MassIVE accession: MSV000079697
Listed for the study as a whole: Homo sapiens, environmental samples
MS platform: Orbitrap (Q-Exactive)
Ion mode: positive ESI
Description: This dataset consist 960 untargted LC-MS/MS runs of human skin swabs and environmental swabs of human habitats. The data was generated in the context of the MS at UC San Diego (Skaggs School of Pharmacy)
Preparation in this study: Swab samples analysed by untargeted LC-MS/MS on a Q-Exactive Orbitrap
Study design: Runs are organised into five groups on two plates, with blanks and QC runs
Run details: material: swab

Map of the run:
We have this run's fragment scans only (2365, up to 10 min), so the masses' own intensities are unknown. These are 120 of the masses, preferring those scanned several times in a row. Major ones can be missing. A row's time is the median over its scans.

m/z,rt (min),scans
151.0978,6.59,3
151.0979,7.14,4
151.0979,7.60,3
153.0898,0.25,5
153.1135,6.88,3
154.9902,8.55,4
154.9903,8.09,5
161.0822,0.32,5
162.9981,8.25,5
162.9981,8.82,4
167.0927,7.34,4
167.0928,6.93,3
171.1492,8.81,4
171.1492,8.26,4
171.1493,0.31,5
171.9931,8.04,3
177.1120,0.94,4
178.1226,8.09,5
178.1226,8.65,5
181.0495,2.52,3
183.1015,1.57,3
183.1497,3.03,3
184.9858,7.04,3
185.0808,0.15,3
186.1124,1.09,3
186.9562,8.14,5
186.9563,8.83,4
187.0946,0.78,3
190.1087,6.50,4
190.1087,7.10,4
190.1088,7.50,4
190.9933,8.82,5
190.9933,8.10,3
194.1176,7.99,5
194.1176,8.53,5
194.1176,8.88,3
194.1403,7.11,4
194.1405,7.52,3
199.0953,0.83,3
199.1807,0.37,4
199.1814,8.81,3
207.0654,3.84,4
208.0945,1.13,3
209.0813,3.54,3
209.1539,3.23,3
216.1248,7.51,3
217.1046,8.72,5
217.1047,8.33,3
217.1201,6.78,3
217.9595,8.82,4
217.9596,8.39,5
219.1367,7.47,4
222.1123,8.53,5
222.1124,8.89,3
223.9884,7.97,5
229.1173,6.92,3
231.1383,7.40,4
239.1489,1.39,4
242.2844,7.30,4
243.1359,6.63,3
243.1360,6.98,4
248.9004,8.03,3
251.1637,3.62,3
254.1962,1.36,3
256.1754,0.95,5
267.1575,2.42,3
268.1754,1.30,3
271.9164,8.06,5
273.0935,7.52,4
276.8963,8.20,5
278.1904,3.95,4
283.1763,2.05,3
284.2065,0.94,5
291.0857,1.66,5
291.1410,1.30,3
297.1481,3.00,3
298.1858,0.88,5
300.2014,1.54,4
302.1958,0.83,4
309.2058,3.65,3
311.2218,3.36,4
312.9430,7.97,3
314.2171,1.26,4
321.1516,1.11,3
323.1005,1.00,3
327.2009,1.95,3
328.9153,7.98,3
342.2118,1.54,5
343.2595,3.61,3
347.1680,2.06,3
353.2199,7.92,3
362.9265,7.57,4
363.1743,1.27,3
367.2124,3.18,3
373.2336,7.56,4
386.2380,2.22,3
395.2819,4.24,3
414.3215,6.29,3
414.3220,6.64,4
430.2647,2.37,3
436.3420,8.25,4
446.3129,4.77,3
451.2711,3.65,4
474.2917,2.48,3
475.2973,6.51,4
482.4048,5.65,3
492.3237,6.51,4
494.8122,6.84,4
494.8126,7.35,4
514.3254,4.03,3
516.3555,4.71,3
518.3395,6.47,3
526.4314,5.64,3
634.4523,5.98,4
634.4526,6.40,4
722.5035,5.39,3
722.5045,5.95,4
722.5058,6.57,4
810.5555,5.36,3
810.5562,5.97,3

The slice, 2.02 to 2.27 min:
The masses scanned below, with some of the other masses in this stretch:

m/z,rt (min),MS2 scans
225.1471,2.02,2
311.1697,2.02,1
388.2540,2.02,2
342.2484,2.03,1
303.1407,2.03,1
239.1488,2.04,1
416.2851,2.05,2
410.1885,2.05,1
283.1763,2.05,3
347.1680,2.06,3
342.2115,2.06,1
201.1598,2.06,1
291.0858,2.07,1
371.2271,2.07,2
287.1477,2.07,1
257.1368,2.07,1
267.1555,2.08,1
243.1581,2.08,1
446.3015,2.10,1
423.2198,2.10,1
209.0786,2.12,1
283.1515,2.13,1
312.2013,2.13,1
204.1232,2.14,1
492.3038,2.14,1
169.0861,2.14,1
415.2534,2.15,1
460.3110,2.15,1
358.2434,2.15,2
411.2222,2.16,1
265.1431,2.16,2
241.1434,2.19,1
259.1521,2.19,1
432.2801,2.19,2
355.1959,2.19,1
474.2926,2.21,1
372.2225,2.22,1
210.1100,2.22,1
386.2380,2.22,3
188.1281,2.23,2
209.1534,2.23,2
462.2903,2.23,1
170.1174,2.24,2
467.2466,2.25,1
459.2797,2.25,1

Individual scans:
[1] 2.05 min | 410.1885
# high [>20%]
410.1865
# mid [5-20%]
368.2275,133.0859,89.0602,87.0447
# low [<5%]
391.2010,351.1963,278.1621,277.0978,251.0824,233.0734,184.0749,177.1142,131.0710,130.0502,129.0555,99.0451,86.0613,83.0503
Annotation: Fragments with one fitting formula: 131.0710 C6H11O3+, 130.0502 C5H8NO3+, 129.0555 C6H9O3+, 89.0602 C4H9O2+, 87.0447 C4H7O2+. Commonly read as 89.0602 (polyethylene glycol unit), though other structures fit.

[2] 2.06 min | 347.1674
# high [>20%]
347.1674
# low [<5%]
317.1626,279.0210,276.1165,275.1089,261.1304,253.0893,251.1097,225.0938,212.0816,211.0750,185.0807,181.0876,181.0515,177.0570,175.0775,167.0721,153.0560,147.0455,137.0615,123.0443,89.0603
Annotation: Composition C14H28NaO8+; not identified further. This ion alone may not settle the call.

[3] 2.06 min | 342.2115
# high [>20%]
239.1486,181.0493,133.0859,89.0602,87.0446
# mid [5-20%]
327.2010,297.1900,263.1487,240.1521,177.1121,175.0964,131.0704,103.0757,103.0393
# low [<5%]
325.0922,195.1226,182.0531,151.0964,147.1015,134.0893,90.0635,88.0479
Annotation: Ion C14H32NO8+, likely [M+NH4]+ of C14H28O8; structure open.

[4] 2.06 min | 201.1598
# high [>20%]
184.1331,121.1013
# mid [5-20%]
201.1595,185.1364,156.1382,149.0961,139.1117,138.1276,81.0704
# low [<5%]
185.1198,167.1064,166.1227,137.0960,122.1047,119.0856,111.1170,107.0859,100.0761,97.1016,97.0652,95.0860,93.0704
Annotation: Assigned product ions: 184.1331 C10H18NO2+, 121.1013 C9H13+. Tentatively decanediamide, NC(=O)CCCCCCCCC(N)=O (C10H20N2O2, [M+H]+). Class: Fatty Acyls.
Chance of each structure for C10H20N2O2 [M+H]+:
- decanediamide, NC(=O)CCCCCCCCC(N)=O, p=62%
- 2-methylnonanediamide, CC(CCCCCCC(N)=O)C(N)=O, p=3%
- none of these, p=35%

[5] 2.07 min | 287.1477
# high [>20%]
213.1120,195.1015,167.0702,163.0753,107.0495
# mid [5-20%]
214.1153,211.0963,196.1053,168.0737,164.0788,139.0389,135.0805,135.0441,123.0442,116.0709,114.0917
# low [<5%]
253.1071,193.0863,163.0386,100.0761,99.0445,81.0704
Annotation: Ion C14H23O6+, likely [M+H]+ of C14H22O6; structure open.
Chance of each structure for C14H22O6 [M+H]+:
- COc1cc(CCCO)cc(OC)c1OC(CO)CO, p=14%
- none of these, p=86%

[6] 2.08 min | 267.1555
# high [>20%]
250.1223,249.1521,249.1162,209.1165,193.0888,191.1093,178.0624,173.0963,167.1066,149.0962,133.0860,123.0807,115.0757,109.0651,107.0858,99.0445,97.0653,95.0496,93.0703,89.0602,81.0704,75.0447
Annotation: Fragments with one fitting formula: 99.0445 C5H7O2+, 97.0653 C6H9O+, 89.0602 C4H9O2+, 81.0704 C6H9+, 75.0447 C3H7O2+. Commonly read as 89.0602 (polyethylene glycol unit), though other structures fit.

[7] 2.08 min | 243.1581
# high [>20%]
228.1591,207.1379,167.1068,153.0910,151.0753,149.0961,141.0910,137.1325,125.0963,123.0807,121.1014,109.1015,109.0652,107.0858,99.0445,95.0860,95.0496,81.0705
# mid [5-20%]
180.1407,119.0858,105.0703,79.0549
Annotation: Ion C13H23O4+, likely [M+H]+ of C13H22O4; structure open.

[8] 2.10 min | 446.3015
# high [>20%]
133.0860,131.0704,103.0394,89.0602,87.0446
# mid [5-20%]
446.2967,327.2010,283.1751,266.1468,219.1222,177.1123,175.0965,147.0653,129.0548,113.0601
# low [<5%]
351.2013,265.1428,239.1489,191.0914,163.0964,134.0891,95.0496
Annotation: Fragments with one fitting formula: 131.0704 C6H11O3+, 113.0601 C6H9O2+, 103.0394 C4H7O3+, 89.0602 C4H9O2+, 87.0446 C4H7O2+. Commonly read as 89.0602 (polyethylene glycol unit), though other structures fit.

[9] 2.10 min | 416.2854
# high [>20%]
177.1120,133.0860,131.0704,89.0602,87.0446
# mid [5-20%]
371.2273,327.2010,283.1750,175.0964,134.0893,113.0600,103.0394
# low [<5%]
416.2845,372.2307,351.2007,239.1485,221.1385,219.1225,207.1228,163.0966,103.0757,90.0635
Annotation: Best ion formula, uncertain: C18H42NO9+.
Chance of each structure for C18H38O9 [M+NH4]+:
- CCOC(COCCOCCOCCOCCOCCOCCO)OCC (in silico), p=12%
- none of these, p=88%

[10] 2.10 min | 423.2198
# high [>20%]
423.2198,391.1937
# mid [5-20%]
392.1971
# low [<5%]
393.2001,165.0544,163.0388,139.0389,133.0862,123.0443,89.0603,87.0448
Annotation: Best ion formula, uncertain: C17H36NaO10+. This ion alone may not settle the call.

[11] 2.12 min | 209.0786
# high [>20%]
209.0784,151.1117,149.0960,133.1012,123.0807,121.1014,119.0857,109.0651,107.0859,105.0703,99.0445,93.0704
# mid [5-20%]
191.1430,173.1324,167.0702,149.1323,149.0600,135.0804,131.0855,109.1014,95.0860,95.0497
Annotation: Fragments with one fitting formula: 123.0807 C8H11O+, 109.0651 C7H9O+, 107.0859 C8H11+, 99.0445 C5H7O2+, 93.0704 C7H9+.

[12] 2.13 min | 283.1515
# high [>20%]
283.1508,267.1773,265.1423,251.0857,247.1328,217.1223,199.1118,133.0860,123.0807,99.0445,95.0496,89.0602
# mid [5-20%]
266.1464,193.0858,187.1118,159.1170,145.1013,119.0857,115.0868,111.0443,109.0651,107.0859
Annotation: Best ion formula, uncertain: C13H24NaO5+. This scan alone may not settle the call.

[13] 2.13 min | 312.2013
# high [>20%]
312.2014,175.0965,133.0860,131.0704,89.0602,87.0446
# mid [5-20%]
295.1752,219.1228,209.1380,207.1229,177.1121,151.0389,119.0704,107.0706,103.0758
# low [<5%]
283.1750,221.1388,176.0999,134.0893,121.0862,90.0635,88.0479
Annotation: Ion C13H30NO7+, likely [M+NH4]+ of C13H26O7; structure open.
Chance of each structure for C13H26O7 [M+NH4]+:
- COCCOCCOCCOCCOCCC(=O)OC, p=29%
- OCCOCCOCCOCCOCCOCC1CO1, p=4%
- COCCOCCOCCOCCOCCOCC=O, p=4%
- none of these, p=63%

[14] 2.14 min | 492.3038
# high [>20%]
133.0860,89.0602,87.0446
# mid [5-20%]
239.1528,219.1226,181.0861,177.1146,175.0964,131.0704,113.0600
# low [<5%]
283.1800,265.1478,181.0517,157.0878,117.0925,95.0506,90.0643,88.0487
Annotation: Assigned product ions: 89.0602 C4H9O2+, 87.0446 C4H7O2+. Tentatively OCCOCCOCCOCCOCCOOCCOCCOCCOCCOCCO or a related isomer (C20H42O12, [M+NH4]+). Class: Organooxygen compounds.
Chance of each structure for C20H42O12 [M+NH4]+:
- OCCOCCOCCOCCOCCOOCCOCCOCCOCCOCCO, p=20%
- none of these, p=80%

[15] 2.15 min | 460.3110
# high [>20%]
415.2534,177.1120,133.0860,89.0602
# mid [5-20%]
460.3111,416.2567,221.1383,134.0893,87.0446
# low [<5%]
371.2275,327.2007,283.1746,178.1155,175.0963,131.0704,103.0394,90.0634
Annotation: Fragment formulas: 415.2534 C18H39O10+, 221.1383 C10H21O5+, 177.1120 C8H17O4+, 89.0602 C4H9O2+. Tentatively PEG-10EO, CCOCCOCCOCCOCCOCCOCCOCCOCCOCCO (C20H42O10, [M+NH4]+). Class: Organooxygen compounds.
Chance of each structure for C20H42O10 [M+NH4]+:
- PEG-10EO, CCOCCOCCOCCOCCOCCOCCOCCOCCOCCO, p=55%
- none of these, p=45%

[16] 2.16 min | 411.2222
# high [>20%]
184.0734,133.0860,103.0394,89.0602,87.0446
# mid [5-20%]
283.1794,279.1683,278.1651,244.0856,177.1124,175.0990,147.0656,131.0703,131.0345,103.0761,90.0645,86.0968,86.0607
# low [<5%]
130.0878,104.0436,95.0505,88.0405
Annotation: Fragments with one fitting formula: 131.0703 C6H11O3+, 103.0394 C4H7O3+, 89.0602 C4H9O2+, 87.0446 C4H7O2+, 86.0607 C4H8NO+. Commonly read as 89.0602 (polyethylene glycol unit), though other structures fit.

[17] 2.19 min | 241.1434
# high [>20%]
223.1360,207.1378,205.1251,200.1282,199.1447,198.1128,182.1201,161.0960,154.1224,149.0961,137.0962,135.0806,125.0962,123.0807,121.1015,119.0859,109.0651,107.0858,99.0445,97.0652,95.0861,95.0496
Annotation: Assigned product ions: 123.0807 C8H11O+, 107.0858 C8H11+, 99.0445 C5H7O2+. Ion C13H21O4+, likely [M+H]+ of C13H20O4; structure open.

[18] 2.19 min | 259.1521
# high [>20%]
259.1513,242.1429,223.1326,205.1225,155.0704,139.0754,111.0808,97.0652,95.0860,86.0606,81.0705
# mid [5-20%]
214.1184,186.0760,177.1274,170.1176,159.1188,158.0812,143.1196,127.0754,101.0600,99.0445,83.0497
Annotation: Best ion formula, uncertain: C11H24NaO5+. This ion alone may not settle the call.

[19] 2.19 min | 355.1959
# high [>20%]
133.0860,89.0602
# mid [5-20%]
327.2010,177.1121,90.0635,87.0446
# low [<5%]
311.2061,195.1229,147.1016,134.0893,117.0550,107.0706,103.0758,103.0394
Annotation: Fragments: 327.2010 C14H31O8+, 311.2061 C14H31O7+, 177.1121 C8H17O4+, 89.0602 C4H9O2+, 87.0446 C4H7O2+. Ion C15H31O9+, likely [M+H]+ of C15H30O9; structure open. Class: Carboxylic acids and derivatives.
Chance of each structure for C15H30O9 [M+H]+:
- O=COCCOCCOCCOCCOCCOCCOCCO (in silico), p=22%
- none of these, p=78%

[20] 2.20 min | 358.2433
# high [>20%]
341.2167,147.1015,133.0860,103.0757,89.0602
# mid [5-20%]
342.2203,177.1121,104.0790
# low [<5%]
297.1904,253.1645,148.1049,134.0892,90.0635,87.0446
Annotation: [M+NH4]+ of C15H32O8, probably COCCOCCOCCOCCOCCOCCOCCO. Class: Organooxygen compounds.
Chance of each structure for C15H32O8 [M+NH4]+:
- COCCOCCOCCOCCOCCOCCOCCO, p=76%
- none of these, p=24%

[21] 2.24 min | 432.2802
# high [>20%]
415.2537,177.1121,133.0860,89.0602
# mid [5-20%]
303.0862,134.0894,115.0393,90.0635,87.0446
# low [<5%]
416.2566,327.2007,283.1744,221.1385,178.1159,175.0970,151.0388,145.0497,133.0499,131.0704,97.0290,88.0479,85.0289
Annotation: [M+NH4]+ of C18H38O10, probably Nonaethylene glycol, OCCOCCOCCOCCOCCOCCOCCOCCOCCO. Class: Organooxygen compounds.
Chance of each structure for C18H38O10 [M+NH4]+:
- Nonaethylene glycol, OCCOCCOCCOCCOCCOCCOCCOCCOCCO, p=86%
- none of these, p=14%

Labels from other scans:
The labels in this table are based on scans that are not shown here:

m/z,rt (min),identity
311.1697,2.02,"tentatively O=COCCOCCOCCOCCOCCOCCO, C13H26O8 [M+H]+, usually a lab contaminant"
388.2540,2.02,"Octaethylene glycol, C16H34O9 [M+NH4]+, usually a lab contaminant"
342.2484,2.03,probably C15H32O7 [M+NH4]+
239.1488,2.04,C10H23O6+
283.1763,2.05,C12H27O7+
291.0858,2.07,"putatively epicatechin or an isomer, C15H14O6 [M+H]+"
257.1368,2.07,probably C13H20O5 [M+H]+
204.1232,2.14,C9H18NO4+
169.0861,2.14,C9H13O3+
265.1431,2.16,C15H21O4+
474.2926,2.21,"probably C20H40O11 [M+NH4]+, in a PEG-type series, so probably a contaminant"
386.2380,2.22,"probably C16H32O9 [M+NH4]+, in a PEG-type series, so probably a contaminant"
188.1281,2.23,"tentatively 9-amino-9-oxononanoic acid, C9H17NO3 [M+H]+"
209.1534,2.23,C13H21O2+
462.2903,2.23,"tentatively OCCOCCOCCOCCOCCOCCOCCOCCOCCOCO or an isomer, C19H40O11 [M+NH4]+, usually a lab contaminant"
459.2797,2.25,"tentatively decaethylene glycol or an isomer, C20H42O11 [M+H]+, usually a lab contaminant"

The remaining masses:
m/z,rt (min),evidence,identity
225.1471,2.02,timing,probably [M+H-H2O]+ of the molecule that gives 243.1581 (C13H22O4)
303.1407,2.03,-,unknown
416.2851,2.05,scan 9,"tentatively C18H42NO9+, in a PEG-type series, so probably a contaminant"
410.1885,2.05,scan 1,unknown
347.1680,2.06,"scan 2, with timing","probably [M+Na]+ of the molecule that gives 342.2115 (C14H28O8), in a PEG-type series, so probably a contaminant"
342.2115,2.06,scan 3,"probably C14H28O8 [M+NH4]+, in a PEG-type series, so probably a contaminant"
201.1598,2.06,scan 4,"tentatively decanediamide, C10H20N2O2 [M+H]+"
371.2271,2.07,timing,"probably [M+H]+ of the molecule that gives 388.2540 (Octaethylene glycol), usually a lab contaminant"
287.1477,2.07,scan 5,probably C14H22O6 [M+H]+
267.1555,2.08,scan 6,unknown
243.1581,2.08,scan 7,probably C13H22O4 [M+H]+
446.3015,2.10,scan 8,unknown
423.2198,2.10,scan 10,"tentatively C17H36NaO10+, in a PEG-type series, so probably a contaminant"
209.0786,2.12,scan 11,unknown
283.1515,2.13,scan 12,tentatively C13H24NaO5+
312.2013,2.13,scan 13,"probably C13H26O7 [M+NH4]+, in a PEG-type series, so probably a contaminant"
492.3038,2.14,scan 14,"tentatively OCCOCCOCCOCCOCCOOCCOCCOCCOCCOCCO or an isomer, C20H42O12 [M+NH4]+, usually a lab contaminant"
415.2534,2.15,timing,"probably [M+H]+ of the molecule that gives 432.2801 (likely Nonaethylene glycol), usually a lab contaminant"
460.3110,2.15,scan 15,"tentatively PEG-10EO, C20H42O10 [M+NH4]+, usually a lab contaminant"
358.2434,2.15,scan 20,"likely COCCOCCOCCOCCOCCOCCOCCO, C15H32O8 [M+NH4]+, usually a lab contaminant"
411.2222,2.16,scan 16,unknown
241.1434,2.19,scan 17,probably C13H20O4 [M+H]+
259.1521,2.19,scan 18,tentatively C11H24NaO5+
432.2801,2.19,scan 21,"likely Nonaethylene glycol, C18H38O10 [M+NH4]+, usually a lab contaminant"
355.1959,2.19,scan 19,"probably C15H30O9 [M+H]+, in a PEG-type series, so probably a contaminant"
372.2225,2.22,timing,"probably [M+NH4]+ of the molecule that gives 355.1959 (C15H30O9), in a PEG-type series, so probably a contaminant"
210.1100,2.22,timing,probably [M+Na]+ of the molecule that gives 188.1281 (tentatively 9-amino-9-oxononanoic acid)
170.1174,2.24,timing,probably [M+H-H2O]+ of the molecule that gives 188.1281 (tentatively 9-amino-9-oxononanoic acid)
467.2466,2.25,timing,"probably [M+Na]+ of the molecule that gives 462.2903 (tentatively OCCOCCOCCOCCOCCOCCOCCOCCOCCOCO or an isomer), usually a lab contaminant"

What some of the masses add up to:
- At 2.02 min, 2 masses probably come from one molecule, Octaethylene glycol (C16H34O9), usually a lab contaminant: 388.2540 [M+NH4]+ and 371.2271 [M+H]+.
- At 2.06 min, 2 masses probably come from one molecule, C14H28O8, in a PEG-type series, so probably a contaminant: 342.2115 [M+NH4]+ and 347.1680 [M+Na]+.
- At 2.08 min, 2 masses probably come from one molecule, C13H22O4: 243.1581 [M+H]+ and 225.1471 [M+H-H2O]+.
- At 2.19 min, 2 masses probably come from one molecule, likely Nonaethylene glycol (C18H38O10), usually a lab contaminant: 432.2801 [M+NH4]+ and 415.2534 [M+H]+.
- At 2.19 min, 2 masses probably come from one molecule, C15H30O9, in a PEG-type series, so probably a contaminant: 355.1959 [M+H]+ and 372.2225 [M+NH4]+.
- At 2.23 min, 3 masses probably come from one molecule, tentatively 9-amino-9-oxononanoic acid (C9H17NO3): 188.1281 [M+H]+, 210.1100 [M+Na]+ and 170.1174 [M+H-H2O]+.
- At 2.23 min, 2 masses probably come from one molecule, tentatively OCCOCCOCCOCCOCCOCCOCCOCCOCCOCO or an isomer (C19H40O11), usually a lab contaminant: 462.2903 [M+NH4]+ and 467.2466 [M+Na]+.